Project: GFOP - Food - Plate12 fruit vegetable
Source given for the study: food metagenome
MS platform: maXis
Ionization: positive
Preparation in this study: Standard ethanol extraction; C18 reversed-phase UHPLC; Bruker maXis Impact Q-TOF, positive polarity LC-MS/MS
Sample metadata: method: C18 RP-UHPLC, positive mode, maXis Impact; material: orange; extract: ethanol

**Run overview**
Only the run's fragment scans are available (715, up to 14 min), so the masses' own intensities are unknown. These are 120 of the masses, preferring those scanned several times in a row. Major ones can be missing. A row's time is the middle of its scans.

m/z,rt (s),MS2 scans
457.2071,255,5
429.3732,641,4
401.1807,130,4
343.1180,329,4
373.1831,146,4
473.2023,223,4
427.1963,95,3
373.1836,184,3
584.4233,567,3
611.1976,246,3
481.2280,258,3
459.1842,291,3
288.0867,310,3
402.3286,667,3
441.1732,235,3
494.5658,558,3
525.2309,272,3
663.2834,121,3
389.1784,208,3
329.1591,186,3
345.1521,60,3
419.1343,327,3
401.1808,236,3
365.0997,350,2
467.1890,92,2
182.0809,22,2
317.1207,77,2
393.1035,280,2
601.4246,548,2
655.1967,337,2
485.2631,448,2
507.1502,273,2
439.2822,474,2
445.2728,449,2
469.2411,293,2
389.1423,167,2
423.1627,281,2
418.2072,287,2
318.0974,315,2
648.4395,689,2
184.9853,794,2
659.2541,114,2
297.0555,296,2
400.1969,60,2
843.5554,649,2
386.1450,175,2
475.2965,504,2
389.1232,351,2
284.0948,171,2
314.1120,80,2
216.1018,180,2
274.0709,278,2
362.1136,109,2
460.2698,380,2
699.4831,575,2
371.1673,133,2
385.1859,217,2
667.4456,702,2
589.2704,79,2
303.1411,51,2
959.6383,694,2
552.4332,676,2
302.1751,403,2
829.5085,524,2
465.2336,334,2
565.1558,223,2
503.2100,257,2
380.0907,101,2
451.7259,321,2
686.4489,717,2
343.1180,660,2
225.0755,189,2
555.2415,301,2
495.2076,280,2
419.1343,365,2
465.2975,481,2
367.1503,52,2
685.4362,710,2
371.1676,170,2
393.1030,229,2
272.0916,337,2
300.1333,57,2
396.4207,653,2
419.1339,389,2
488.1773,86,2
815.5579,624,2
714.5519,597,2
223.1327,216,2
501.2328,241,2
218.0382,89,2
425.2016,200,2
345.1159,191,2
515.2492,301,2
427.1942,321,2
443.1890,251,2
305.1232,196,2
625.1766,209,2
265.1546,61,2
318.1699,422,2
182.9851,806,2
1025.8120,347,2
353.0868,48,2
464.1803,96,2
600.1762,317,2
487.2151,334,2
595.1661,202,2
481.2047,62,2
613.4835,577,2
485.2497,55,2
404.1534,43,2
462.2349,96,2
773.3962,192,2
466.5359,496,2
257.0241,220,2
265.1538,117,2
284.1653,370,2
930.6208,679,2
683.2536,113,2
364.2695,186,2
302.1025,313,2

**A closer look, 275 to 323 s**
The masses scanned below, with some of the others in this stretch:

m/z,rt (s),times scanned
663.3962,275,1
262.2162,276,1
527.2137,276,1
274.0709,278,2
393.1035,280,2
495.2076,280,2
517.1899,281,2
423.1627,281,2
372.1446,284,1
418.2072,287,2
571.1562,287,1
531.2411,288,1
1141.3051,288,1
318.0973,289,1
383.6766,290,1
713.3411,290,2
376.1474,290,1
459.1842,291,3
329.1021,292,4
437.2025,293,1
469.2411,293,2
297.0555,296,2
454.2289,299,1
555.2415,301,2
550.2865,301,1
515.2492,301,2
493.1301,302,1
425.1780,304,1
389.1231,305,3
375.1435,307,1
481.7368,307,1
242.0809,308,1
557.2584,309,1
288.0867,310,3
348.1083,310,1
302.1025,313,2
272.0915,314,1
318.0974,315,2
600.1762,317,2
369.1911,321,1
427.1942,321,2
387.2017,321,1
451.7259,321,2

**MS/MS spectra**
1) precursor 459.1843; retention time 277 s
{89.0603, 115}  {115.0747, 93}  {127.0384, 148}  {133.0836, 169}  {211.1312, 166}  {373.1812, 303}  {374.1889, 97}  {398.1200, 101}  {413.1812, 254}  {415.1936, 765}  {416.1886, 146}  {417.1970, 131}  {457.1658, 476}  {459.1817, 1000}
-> Losses from the precursor: CO2 to 415.1936. Fragments with one fitting formula: 89.0603 C4H9O2+. No formula scored well. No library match.

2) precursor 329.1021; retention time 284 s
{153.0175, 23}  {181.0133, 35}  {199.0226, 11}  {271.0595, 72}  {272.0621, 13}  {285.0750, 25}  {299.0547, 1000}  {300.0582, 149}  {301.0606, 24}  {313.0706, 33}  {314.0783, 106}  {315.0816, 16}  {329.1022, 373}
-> Ion C18H17O6+, likely [M+H]+ of C18H16O6; structure open. (p = 1.00). Likely class: Flavonoids.
Annotated peaks: m/z 271.0595 C15H11O5+ loss of C3H6O; m/z 299.0547 C16H11O6+ loss of C2H6; m/z 314.0783 C17H14O6+•; m/z 329.1022 C18H17O6+ (precursor)
Candidates for C18H16O6 [M+H]+, with the chance of each: COc1cc(OC)c2c(=O)cc(-c3ccc(O)cc3)oc2c1OC (in silico): 0.20; 2-(4-hydroxyphenyl)-6,7,8-trimethoxychromen-4-one, COc1cc2c(=O)cc(-c3ccc(O)cc3)oc2c(OC)c1OC: 0.03; other: 0.77

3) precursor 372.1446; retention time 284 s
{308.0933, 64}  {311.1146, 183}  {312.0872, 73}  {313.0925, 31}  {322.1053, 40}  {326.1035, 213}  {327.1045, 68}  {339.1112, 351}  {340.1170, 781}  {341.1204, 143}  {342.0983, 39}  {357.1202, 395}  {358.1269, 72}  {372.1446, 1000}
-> Ion C20H22NO6+, likely [M+H]+ of C20H21NO6; structure open. (p = 0.91).
Annotated peaks: m/z 311.1146 C18H17NO4+•; m/z 312.0872 C17H14NO5+ loss of C3H8O; m/z 326.1035 C18H16NO5+ loss of C2H6O; m/z 339.1112 C19H17NO5+•; m/z 340.1170 C19H18NO5+ loss of CH4O; m/z 342.0983 C18H16NO6+ loss of C2H6; m/z 357.1202 C19H19NO6+•; m/z 358.1269 C19H20NO6+ loss of CH2; m/z 372.1446 C20H22NO6+ (precursor)

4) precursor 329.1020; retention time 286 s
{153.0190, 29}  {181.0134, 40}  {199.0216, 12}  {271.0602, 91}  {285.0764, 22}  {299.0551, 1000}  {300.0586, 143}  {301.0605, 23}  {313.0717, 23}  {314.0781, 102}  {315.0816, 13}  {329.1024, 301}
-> Ion C18H17O6+, likely [M+H]+ of C18H16O6; structure open. (p = 1.00). Likely class: Flavonoids.
Annotated peaks: m/z 181.0134 C8H5O5+; m/z 271.0602 C15H11O5+ loss of C3H6O; m/z 299.0551 C16H11O6+ loss of C2H6; m/z 314.0781 C17H14O6+•; m/z 329.1024 C18H17O6+ (precursor)
Candidates for C18H16O6 [M+H]+, with the chance of each: COc1cc(OC)c2c(=O)cc(-c3ccc(O)cc3)oc2c1OC (in silico): 0.20; 2-(4-hydroxyphenyl)-6,7,8-trimethoxychromen-4-one, COc1cc2c(=O)cc(-c3ccc(O)cc3)oc2c(OC)c1OC: 0.03; other: 0.77

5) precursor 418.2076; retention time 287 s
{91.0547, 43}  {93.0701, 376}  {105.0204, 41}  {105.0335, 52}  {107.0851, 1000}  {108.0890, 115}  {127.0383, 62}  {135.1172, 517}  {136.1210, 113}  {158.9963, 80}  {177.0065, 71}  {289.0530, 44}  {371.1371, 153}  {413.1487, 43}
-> Ion C19H32NO9+, likely [M+NH4]+ of C19H28O9; structure open. (p = 0.94). Likely class: Prenol lipids.
Annotated peaks: m/z 91.0547 C7H7+; m/z 93.0701 C7H9+; m/z 105.0335 C7H5O+; m/z 107.0851 C8H11+; m/z 127.0383 C6H7O3+; m/z 135.1172 C10H15+

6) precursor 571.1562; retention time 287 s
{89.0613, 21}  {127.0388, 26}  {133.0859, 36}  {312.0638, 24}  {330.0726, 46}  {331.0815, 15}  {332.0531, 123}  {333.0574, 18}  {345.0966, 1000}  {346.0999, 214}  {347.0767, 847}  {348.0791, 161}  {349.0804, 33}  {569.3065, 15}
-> Formula candidates: C27H27N2O12+ 0.34. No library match.

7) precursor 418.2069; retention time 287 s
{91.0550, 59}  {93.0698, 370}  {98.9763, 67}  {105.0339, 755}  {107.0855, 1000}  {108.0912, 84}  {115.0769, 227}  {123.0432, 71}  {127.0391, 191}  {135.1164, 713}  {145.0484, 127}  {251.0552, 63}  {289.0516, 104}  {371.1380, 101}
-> Ion C19H32NO9+, likely [M+NH4]+ of C19H28O9; structure open. (p = 0.92).
Annotated peaks: m/z 91.0550 C7H7+; m/z 93.0698 C7H9+; m/z 105.0339 C7H5O+; m/z 107.0855 C8H11+; m/z 123.0432 C7H7O2+; m/z 127.0391 C6H7O3+; m/z 135.1164 C10H15+

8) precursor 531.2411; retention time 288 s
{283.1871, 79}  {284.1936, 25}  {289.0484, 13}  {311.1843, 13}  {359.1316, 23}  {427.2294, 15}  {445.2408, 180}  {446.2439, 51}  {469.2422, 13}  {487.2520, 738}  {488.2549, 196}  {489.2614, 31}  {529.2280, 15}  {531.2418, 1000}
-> Losses from the precursor: CO2 to 487.2520, C3H2O3 to 445.2408. No formula scored well. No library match.

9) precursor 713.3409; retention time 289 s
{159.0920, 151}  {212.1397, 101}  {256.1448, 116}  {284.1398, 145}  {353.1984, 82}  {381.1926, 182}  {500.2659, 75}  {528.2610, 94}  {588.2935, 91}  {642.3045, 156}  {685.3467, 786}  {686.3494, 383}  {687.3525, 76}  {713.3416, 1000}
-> Ion C37H45N8O7+, likely [M+H]+ of C37H44N8O7; structure open. (p = 0.99). Likely class: Carboxylic acids and derivatives.
Annotated peaks: m/z 159.0920 C10H11N2+; m/z 212.1397 C10H18N3O2+; m/z 256.1448 C15H18N3O+; m/z 284.1398 C16H18N3O2+; m/z 381.1926 C21H25N4O3+; m/z 528.2610 C30H34N5O4+; m/z 642.3045 C34H40N7O6+ loss of C3H5NO; m/z 685.3467 C36H45N8O6+ loss of CO; m/z 713.3416 C37H45N8O7+ (precursor)
Candidates for C37H44N8O7 [M+H]+, with the chance of each: CC1NC(=O)CNC(=O)CNC(=O)C(Cc2ccccc2)NC(=O)C(Cc2c[nH]c3ccccc23)NC(=O)C2CCCN2C(=O)C2CCCN2C1=O (in silico): 0.21; other: 0.79

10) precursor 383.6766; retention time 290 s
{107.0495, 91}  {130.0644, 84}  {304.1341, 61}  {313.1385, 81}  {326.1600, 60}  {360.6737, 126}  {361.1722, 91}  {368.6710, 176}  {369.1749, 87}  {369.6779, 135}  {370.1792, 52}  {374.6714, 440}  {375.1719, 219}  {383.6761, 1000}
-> Fragments with one fitting formula: 130.0644 C9H8N+, 107.0495 C7H7O+. Commonly read as 130.0644 (indole methylene), though other structures fit. No formula scored well. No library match.

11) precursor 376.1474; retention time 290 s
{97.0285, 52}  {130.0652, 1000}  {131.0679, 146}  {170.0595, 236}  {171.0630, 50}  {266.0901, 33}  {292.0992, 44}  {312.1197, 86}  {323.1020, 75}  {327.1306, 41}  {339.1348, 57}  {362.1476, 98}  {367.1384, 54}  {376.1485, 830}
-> Fragments with one fitting formula: 130.0652 C9H8N+, 97.0285 C5H5O2+. Commonly read as 130.0652 (indole methylene), though other structures fit. No formula scored well. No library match.

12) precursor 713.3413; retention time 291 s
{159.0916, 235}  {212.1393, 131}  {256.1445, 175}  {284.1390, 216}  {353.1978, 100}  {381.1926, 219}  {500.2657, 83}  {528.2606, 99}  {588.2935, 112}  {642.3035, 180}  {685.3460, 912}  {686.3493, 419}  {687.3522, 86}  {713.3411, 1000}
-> Ion C37H45N8O7+, likely [M+H]+ of C37H44N8O7; structure open. (p = 0.99). Likely class: Carboxylic acids and derivatives.
Annotated peaks: m/z 159.0916 C10H11N2+; m/z 212.1393 C10H18N3O2+; m/z 256.1445 C15H18N3O+; m/z 284.1390 C16H18N3O2+; m/z 353.1978 C20H25N4O2+; m/z 381.1926 C21H25N4O3+; m/z 528.2606 C30H34N5O4+; m/z 642.3035 C34H40N7O6+ loss of C3H5NO; m/z 685.3460 C36H45N8O6+ loss of CO; m/z 713.3411 C37H45N8O7+ (precursor)
Candidates for C37H44N8O7 [M+H]+, with the chance of each: CC1NC(=O)CNC(=O)CNC(=O)C(Cc2ccccc2)NC(=O)C(Cc2c[nH]c3ccccc23)NC(=O)C2CCCN2C(=O)C2CCCN2C1=O (in silico): 0.21; other: 0.79

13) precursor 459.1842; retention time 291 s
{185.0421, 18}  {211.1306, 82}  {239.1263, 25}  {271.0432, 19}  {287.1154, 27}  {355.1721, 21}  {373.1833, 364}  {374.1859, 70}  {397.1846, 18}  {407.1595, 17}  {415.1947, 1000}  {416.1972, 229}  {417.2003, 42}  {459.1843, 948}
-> Ion C19H32NaO11+, likely [M+Na]+ of C19H32O11; structure open. (p = 0.92).
Annotated peaks: m/z 211.1306 C10H20NaO3+; m/z 373.1833 C16H30NaO8+ loss of C3H2O3; m/z 415.1947 C18H32NaO9+ loss of CO2; m/z 459.1843 C19H32NaO11+ (precursor)

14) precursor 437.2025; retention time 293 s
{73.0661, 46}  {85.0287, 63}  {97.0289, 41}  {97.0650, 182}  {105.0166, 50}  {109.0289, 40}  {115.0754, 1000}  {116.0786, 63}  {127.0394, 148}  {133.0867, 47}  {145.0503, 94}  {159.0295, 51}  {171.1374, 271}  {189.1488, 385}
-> Elutes with scan 13, and the two masses fit one molecule, C19H32O11, as [M+Na]+ there and [M+H]+ here. The ion is then C19H33O11+.
Annotated peaks: m/z 85.0287 C4H5O2+; m/z 97.0289 C5H5O2+; m/z 97.0650 C6H9O+; m/z 109.0289 C6H5O2+; m/z 115.0754 C6H11O2+; m/z 127.0394 C6H7O3+; m/z 133.0867 C6H13O3+; m/z 145.0503 C6H9O4+; m/z 159.0295 C6H7O5+; m/z 171.1374 C10H19O2+; m/z 189.1488 C10H21O3+

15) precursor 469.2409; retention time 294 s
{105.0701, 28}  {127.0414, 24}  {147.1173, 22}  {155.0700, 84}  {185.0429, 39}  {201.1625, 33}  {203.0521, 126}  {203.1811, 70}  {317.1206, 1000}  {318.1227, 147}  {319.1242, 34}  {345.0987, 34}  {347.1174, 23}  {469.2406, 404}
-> Ion C22H38NaO9+, likely [M+Na]+ of C22H38O9; structure open. (p = 0.96).
Annotated peaks: m/z 155.0700 C8H11O3+; m/z 203.0521 C6H12NaO6+; m/z 317.1206 C12H22NaO8+; m/z 469.2406 C22H38NaO9+ (precursor)

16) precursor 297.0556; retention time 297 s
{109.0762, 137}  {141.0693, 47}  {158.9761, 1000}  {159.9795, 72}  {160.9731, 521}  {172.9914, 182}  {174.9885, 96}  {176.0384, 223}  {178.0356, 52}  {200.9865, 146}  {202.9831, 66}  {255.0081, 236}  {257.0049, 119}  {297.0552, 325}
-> C14H14Cl2N2O, seen as [M+H]+. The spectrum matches imazalil, C=CCOC(Cn1ccnc1)c1ccc(Cl)cc1Cl (MSI level 2). No standard was run, so an isomer is possible. Compound class: Benzenoids / Benzene and substituted derivatives.
Annotated peaks: m/z 109.0762 C6H9N2+; m/z 141.0693 C11H9+; m/z 158.9761 C7H5Cl2+; m/z 172.9914 C8H7Cl2+; m/z 176.0384 C11H9Cl+•; m/z 200.9865 C9H7Cl2O+ loss of C5H8N2; m/z 255.0081 C11H9Cl2N2O+ loss of C3H6; m/z 297.0552 C14H15Cl2N2O+ (precursor)

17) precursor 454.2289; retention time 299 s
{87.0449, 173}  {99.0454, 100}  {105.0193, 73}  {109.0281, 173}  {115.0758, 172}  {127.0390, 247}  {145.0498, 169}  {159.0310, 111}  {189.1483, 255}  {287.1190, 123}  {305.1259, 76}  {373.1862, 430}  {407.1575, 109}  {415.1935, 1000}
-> Fragments with one fitting formula: 127.0390 C6H7O3+, 115.0758 C6H11O2+. No formula scored well. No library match.

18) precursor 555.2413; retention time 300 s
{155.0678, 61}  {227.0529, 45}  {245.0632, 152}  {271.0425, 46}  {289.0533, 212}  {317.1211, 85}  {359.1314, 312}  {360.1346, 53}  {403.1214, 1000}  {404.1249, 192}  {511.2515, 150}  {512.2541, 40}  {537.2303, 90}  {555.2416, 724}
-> Best ion formula, uncertain: C25H40NaO12+. This ion alone may not settle the call. (p = 0.81).
Annotated peaks: m/z 155.0678 C6H12NaO3+; m/z 227.0529 C8H12NaO6+; m/z 245.0632 C8H14NaO7+; m/z 271.0425 C9H12NaO8+; m/z 289.0533 C9H14NaO9+; m/z 317.1211 C12H22NaO8+; m/z 359.1314 C14H24NaO9+; m/z 403.1214 C15H24NaO11+; m/z 511.2515 C24H40NaO10+ loss of CO2; m/z 537.2303 C25H38NaO11+ loss of H2O; m/z 555.2416 C25H40NaO12+ (precursor)

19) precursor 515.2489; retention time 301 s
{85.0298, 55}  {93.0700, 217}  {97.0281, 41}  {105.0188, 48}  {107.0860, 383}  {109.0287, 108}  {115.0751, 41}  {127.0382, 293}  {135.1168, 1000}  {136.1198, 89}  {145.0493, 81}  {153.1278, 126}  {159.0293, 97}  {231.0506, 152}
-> Formula candidates: C25H39O11+ 0.88. Under C25H39O11+: assigned product ions: 231.0506 C9H11O7+, 159.0293 C6H7O5+, 153.1278 C10H17O+, 145.0493 C6H9O4+, 135.1168 C10H15+, 127.0382 C6H7O3+, 115.0751 C6H11O2+, 109.0287 C6H5O2+, 107.0860 C8H11+, 105.0188 C3H5O4+, 97.0281 C5H5O2+, 93.0700 C7H9+. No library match.

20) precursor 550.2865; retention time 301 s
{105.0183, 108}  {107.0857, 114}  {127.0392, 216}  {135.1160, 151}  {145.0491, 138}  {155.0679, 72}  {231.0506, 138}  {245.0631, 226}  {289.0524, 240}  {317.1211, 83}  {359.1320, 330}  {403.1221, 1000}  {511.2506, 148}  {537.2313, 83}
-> Best ion formula, uncertain: C25H44NO12+.

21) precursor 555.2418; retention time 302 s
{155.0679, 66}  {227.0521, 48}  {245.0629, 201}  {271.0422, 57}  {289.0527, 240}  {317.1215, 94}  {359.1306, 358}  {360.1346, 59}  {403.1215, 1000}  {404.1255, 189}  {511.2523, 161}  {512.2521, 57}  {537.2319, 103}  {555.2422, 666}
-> Best ion formula, uncertain: C25H40NaO12+. This ion alone may not settle the call. (p = 0.81).
Annotated peaks: m/z 155.0679 C6H12NaO3+; m/z 227.0521 C8H12NaO6+; m/z 245.0629 C8H14NaO7+; m/z 271.0422 C9H12NaO8+; m/z 289.0527 C9H14NaO9+; m/z 317.1215 C12H22NaO8+; m/z 359.1306 C14H24NaO9+; m/z 511.2523 C24H40NaO10+ loss of CO2; m/z 537.2319 C25H38NaO11+ loss of H2O; m/z 555.2422 C25H40NaO12+ (precursor)

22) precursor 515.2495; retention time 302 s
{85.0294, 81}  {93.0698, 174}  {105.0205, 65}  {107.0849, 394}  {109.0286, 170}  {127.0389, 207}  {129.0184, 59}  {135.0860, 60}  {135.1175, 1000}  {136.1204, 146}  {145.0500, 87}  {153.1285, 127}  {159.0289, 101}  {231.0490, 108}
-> Fragments with one fitting formula: 159.0289 C6H7O5+, 135.1175 C10H15+, 129.0184 C5H5O4+, 127.0389 C6H7O3+, 109.0286 C6H5O2+, 107.0849 C8H11+, 93.0698 C7H9+. No formula scored well. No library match.

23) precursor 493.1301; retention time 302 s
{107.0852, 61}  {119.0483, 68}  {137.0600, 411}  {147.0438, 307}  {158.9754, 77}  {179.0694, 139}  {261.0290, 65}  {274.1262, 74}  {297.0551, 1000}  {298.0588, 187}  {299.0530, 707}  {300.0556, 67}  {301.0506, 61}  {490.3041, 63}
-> Fragments with one fitting formula: 137.0600 C8H9O2+, 107.0852 C8H11+. No formula scored well. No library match.

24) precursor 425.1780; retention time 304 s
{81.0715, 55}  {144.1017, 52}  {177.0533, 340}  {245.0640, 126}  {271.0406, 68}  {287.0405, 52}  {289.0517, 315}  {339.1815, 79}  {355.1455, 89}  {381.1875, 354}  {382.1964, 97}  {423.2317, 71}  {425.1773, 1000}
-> Ion C19H30NaO9+, likely [M+Na]+ of C19H30O9; structure open. A better scan would help confirm this. (p = 0.92).
Annotated peaks: m/z 245.0640 C8H14NaO7+; m/z 289.0517 C9H14NaO9+; m/z 339.1815 C18H27O6+ loss of CH3NaO3; m/z 381.1875 C18H30NaO7+ loss of CO2; m/z 425.1773 C19H30NaO9+ (precursor)
Candidates for C19H30O9 [M+Na]+, with the chance of each: C=CC(C)(CCC=C(C)C)OC1OC(COC(=O)CC(=O)O)C(O)C(O)C1O: 0.28; CC(C)=CCCC(C)=CCOC1OC(COC(=O)CC(=O)O)C(O)C(O)C1O: 0.18; other: 0.54

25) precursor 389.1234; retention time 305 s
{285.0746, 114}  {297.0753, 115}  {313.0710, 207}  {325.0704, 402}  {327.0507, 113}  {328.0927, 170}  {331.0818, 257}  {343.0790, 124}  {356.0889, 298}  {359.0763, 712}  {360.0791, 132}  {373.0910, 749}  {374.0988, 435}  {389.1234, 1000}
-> Tentative: Artemetin (C20H20O8, [M+H]+), COc1ccc(-c2oc3cc(OC)c(OC)c(O)c3c(=O)c2OC)cc1OC, or a close isomer. Belongs to Flavonoids.
Annotated peaks: m/z 285.0746 C16H13O5+; m/z 297.0753 C17H13O5+ loss of C3H8O3; m/z 313.0710 C17H13O6+ loss of C3H8O2; m/z 325.0704 C18H13O6+; m/z 327.0507 C17H11O7+; m/z 328.0927 C18H16O6+•; m/z 331.0818 C17H15O7+ loss of C3H6O; m/z 356.0889 C19H16O7+•; m/z 359.0763 C18H15O8+ loss of C2H6; m/z 373.0910 C19H17O8+ loss of CH4; m/z 374.0988 C19H18O8+•; m/z 389.1234 C20H21O8+ (precursor)

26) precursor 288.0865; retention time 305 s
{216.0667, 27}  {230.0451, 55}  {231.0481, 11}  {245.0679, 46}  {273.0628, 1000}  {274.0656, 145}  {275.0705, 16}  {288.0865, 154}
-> Ion C15H14NO5+, likely [M+H]+ of C15H13NO5; structure open. (p = 1.00).
Annotated peaks: m/z 230.0451 C12H8NO4+ loss of C3H6O; m/z 273.0628 C14H11NO5+•; m/z 288.0865 C15H14NO5+ (precursor)

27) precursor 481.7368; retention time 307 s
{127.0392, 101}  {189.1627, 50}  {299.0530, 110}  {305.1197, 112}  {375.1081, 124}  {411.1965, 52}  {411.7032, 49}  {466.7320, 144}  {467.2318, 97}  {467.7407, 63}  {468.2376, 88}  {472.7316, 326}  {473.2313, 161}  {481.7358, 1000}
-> Fragments with one fitting formula: 127.0392 C6H7O3+. No formula scored well. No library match.

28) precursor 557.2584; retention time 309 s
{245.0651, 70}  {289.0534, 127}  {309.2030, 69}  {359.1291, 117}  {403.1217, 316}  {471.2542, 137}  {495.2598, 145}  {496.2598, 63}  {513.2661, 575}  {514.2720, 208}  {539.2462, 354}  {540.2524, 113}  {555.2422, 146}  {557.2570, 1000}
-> Losses from the precursor: H2O to 539.2462. No formula scored well. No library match.

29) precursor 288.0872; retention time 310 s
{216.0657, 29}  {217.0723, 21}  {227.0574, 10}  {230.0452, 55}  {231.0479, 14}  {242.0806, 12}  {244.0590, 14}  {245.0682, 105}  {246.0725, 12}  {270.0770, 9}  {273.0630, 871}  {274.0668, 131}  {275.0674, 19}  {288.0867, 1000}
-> Ion C15H14NO5+, likely [M+H]+ of C15H13NO5; structure open. (p = 1.00).
Annotated peaks: m/z 230.0452 C12H8NO4+ loss of C3H6O; m/z 245.0682 C13H11NO4+•; m/z 273.0630 C14H11NO5+•; m/z 288.0867 C15H14NO5+ (precursor)

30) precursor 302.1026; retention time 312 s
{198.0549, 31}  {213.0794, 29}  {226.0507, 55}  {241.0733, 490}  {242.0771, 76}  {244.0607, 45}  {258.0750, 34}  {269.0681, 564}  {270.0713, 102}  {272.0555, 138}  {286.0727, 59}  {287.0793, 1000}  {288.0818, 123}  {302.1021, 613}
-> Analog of 2-hydroxy-1,3-dimethoxy-10-methylacridin-9-one (COc1cc2c(c(OC)c1O)c(=O)c1ccccc1n2C); mass difference +15.9949, +O. Likely C16H15NO5, observed as [M+H]+. The scaffold is a hypothesis.
Annotated peaks: m/z 198.0549 C12H8NO2+; m/z 226.0507 C13H8NO3+ loss of C3H8O2; m/z 241.0733 C14H11NO3+•; m/z 244.0607 C13H10NO4+ loss of C3H6O; m/z 258.0750 C14H12NO4+ loss of C2H4O; m/z 269.0681 C15H11NO4+•; m/z 272.0555 C14H10NO5+ loss of C2H6; m/z 287.0793 C15H13NO5+•; m/z 302.1021 C16H16NO5+ (precursor)

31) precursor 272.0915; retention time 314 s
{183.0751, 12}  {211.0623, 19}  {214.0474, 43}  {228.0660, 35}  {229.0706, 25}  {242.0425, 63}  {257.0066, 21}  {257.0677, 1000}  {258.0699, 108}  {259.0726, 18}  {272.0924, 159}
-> Formula candidates: C15H14NO4+ 0.88. Top candidate: [M+H]+ of C15H13NO4. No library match.

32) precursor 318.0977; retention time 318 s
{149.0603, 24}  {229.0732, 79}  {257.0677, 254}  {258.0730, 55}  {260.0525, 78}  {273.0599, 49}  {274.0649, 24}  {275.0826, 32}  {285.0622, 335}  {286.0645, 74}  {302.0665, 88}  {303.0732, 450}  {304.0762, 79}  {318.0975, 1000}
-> Ion C16H16NO6+, likely [M+H]+ of C16H15NO6; structure open. (p = 0.98). Likely class: Quinolines and derivatives.
Annotated peaks: m/z 149.0603 C9H9O2+; m/z 229.0732 C13H11NO3+•; m/z 257.0677 C14H11NO4+•; m/z 285.0622 C15H11NO5+•; m/z 302.0665 C15H12NO6+ loss of CH4; m/z 303.0732 C15H13NO6+•; m/z 318.0975 C16H16NO6+ (precursor)

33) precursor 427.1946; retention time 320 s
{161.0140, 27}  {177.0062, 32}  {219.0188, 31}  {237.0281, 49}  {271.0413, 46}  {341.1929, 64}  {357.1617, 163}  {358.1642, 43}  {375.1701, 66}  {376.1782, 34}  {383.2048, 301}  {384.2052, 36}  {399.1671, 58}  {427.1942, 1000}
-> Losses from the precursor: CO2 to 383.2048, C3H2O3 to 341.1929. No formula scored well. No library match.

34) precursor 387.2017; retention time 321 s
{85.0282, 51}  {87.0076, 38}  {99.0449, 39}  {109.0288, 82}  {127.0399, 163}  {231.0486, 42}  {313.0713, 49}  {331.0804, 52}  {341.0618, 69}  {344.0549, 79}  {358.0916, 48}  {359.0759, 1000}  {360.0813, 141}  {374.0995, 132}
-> Fragments with one fitting formula: 109.0288 C6H5O2+, 85.0282 C4H5O2+. No formula scored well. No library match.

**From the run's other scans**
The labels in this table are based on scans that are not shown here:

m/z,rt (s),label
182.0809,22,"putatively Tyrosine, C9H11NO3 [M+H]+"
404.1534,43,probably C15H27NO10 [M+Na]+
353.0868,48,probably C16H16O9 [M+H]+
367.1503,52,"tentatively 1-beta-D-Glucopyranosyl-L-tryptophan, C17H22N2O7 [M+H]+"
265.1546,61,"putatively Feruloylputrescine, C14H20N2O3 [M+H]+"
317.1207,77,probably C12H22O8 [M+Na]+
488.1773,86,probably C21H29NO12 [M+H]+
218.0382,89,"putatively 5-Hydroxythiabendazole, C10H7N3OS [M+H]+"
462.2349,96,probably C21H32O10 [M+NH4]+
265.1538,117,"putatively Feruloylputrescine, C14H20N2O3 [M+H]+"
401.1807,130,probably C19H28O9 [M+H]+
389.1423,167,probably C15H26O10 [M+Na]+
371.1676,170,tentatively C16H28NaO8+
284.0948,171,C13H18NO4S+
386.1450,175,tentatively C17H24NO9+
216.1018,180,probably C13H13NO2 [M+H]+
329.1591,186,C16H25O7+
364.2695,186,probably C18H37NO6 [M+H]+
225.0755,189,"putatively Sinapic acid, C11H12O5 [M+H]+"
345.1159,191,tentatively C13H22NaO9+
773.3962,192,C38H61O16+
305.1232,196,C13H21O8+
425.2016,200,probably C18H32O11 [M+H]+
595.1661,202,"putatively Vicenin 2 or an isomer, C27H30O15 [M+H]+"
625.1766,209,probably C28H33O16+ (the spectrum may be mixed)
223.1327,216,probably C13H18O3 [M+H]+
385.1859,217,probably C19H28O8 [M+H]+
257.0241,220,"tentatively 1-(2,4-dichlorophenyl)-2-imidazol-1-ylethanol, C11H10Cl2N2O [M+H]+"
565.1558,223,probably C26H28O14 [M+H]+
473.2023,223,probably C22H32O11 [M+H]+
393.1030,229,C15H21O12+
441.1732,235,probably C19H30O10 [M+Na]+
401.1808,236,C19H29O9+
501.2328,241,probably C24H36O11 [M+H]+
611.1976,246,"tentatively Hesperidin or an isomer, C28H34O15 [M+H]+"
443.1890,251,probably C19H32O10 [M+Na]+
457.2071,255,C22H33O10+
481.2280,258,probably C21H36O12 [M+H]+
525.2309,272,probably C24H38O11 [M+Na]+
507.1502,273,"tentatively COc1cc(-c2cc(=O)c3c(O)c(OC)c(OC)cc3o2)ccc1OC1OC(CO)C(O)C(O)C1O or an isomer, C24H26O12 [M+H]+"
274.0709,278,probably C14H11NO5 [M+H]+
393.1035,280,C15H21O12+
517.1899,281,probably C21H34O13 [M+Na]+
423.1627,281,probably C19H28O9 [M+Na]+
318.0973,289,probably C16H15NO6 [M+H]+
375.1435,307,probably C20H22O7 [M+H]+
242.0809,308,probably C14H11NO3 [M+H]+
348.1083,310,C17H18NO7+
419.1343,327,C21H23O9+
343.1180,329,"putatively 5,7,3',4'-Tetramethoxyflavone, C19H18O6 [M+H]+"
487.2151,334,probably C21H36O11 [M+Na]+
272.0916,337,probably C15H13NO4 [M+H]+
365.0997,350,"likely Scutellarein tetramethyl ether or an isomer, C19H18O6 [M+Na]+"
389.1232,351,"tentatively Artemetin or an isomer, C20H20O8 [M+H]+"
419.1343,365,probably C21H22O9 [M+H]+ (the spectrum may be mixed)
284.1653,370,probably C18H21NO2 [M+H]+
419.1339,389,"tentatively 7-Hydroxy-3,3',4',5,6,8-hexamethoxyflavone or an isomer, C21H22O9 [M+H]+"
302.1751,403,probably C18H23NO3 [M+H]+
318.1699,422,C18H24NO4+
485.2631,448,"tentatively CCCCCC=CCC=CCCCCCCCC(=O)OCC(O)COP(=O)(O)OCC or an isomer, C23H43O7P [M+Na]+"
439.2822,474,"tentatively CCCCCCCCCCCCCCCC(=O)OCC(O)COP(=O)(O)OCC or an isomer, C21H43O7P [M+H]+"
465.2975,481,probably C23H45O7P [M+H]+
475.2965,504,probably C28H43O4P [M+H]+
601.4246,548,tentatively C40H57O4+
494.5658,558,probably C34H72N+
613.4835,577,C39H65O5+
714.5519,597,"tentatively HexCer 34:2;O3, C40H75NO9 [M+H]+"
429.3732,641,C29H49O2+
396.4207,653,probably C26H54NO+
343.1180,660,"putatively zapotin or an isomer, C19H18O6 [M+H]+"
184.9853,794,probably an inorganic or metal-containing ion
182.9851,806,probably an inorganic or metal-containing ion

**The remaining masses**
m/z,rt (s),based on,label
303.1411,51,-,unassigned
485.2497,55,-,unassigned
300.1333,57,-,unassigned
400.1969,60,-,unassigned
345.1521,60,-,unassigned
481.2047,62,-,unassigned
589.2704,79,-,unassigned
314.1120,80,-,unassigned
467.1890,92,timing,probably [M+Na]+ of the molecule that gives 462.2349 (C21H32O10)
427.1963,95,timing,probably [M+H-H2O]+ of the molecule that gives 462.2349 (C21H32O10)
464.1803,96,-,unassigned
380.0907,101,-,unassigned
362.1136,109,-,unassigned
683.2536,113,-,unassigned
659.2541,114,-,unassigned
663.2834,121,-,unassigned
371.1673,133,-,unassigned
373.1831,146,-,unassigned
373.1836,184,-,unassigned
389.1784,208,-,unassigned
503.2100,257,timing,probably [M+Na]+ of the molecule that gives 481.2280 (C21H36O12)
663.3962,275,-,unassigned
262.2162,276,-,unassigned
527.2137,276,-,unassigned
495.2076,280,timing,probably [M+H]+ of the molecule that gives 517.1899 (C21H34O13)
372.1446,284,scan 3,probably C20H21NO6 [M+H]+
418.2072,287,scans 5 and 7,probably C19H28O9 [M+NH4]+
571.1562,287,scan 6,unassigned
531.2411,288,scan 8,unassigned
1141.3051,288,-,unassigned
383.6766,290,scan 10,unassigned
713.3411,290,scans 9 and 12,probably C37H44N8O7 [M+H]+
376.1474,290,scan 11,unassigned
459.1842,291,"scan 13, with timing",probably [M+Na]+ of the molecule that gives 437.2025 (C19H32O11)
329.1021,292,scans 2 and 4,probably C18H16O6 [M+H]+
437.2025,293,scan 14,probably C19H32O11 [M+H]+
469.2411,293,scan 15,probably C22H38O9 [M+Na]+
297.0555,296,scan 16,"putatively imazalil, C14H14Cl2N2O [M+H]+"
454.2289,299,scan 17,unassigned
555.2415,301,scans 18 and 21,tentatively C25H40NaO12+
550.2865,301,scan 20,tentatively C25H44NO12+
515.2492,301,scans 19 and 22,unassigned
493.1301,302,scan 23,unassigned
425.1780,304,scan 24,probably C19H30O9 [M+Na]+
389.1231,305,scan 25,"tentatively Artemetin or an isomer, C20H20O8 [M+H]+"
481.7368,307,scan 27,unassigned
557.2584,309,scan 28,unassigned
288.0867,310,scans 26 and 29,probably C15H13NO5 [M+H]+
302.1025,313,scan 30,probably C16H15NO5 [M+H]+
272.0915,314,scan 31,unassigned
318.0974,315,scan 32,probably C16H15NO6 [M+H]+
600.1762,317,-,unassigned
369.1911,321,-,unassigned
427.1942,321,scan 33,unassigned
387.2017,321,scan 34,unassigned
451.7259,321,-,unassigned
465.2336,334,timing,probably [M+H]+ of the molecule that gives 487.2151 (C21H36O11)
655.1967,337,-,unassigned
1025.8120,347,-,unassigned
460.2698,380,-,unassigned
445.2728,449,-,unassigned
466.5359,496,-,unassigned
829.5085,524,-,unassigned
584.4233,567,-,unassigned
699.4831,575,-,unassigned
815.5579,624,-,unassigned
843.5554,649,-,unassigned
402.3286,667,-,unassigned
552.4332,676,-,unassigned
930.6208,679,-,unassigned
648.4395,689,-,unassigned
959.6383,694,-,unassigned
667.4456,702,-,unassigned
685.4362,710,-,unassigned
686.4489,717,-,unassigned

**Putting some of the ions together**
- At 96 s, 3 masses probably come from one molecule, C21H32O10: 462.2349 [M+NH4]+, 467.1890 [M+Na]+ and 427.1963 [M+H-H2O]+.
- At 258 s, 2 masses probably come from one molecule, C21H36O12: 481.2280 [M+H]+ and 503.2100 [M+Na]+.
- At 281 s, 2 masses probably come from one molecule, C21H34O13: 517.1899 [M+Na]+ and 495.2076 [M+H]+.
- At 293 s, 2 masses probably come from one molecule, C19H32O11: 437.2025 [M+H]+ and 459.1842 [M+Na]+.
- At 334 s, 2 masses probably come from one molecule, C21H36O11: 487.2151 [M+Na]+ and 465.2336 [M+H]+.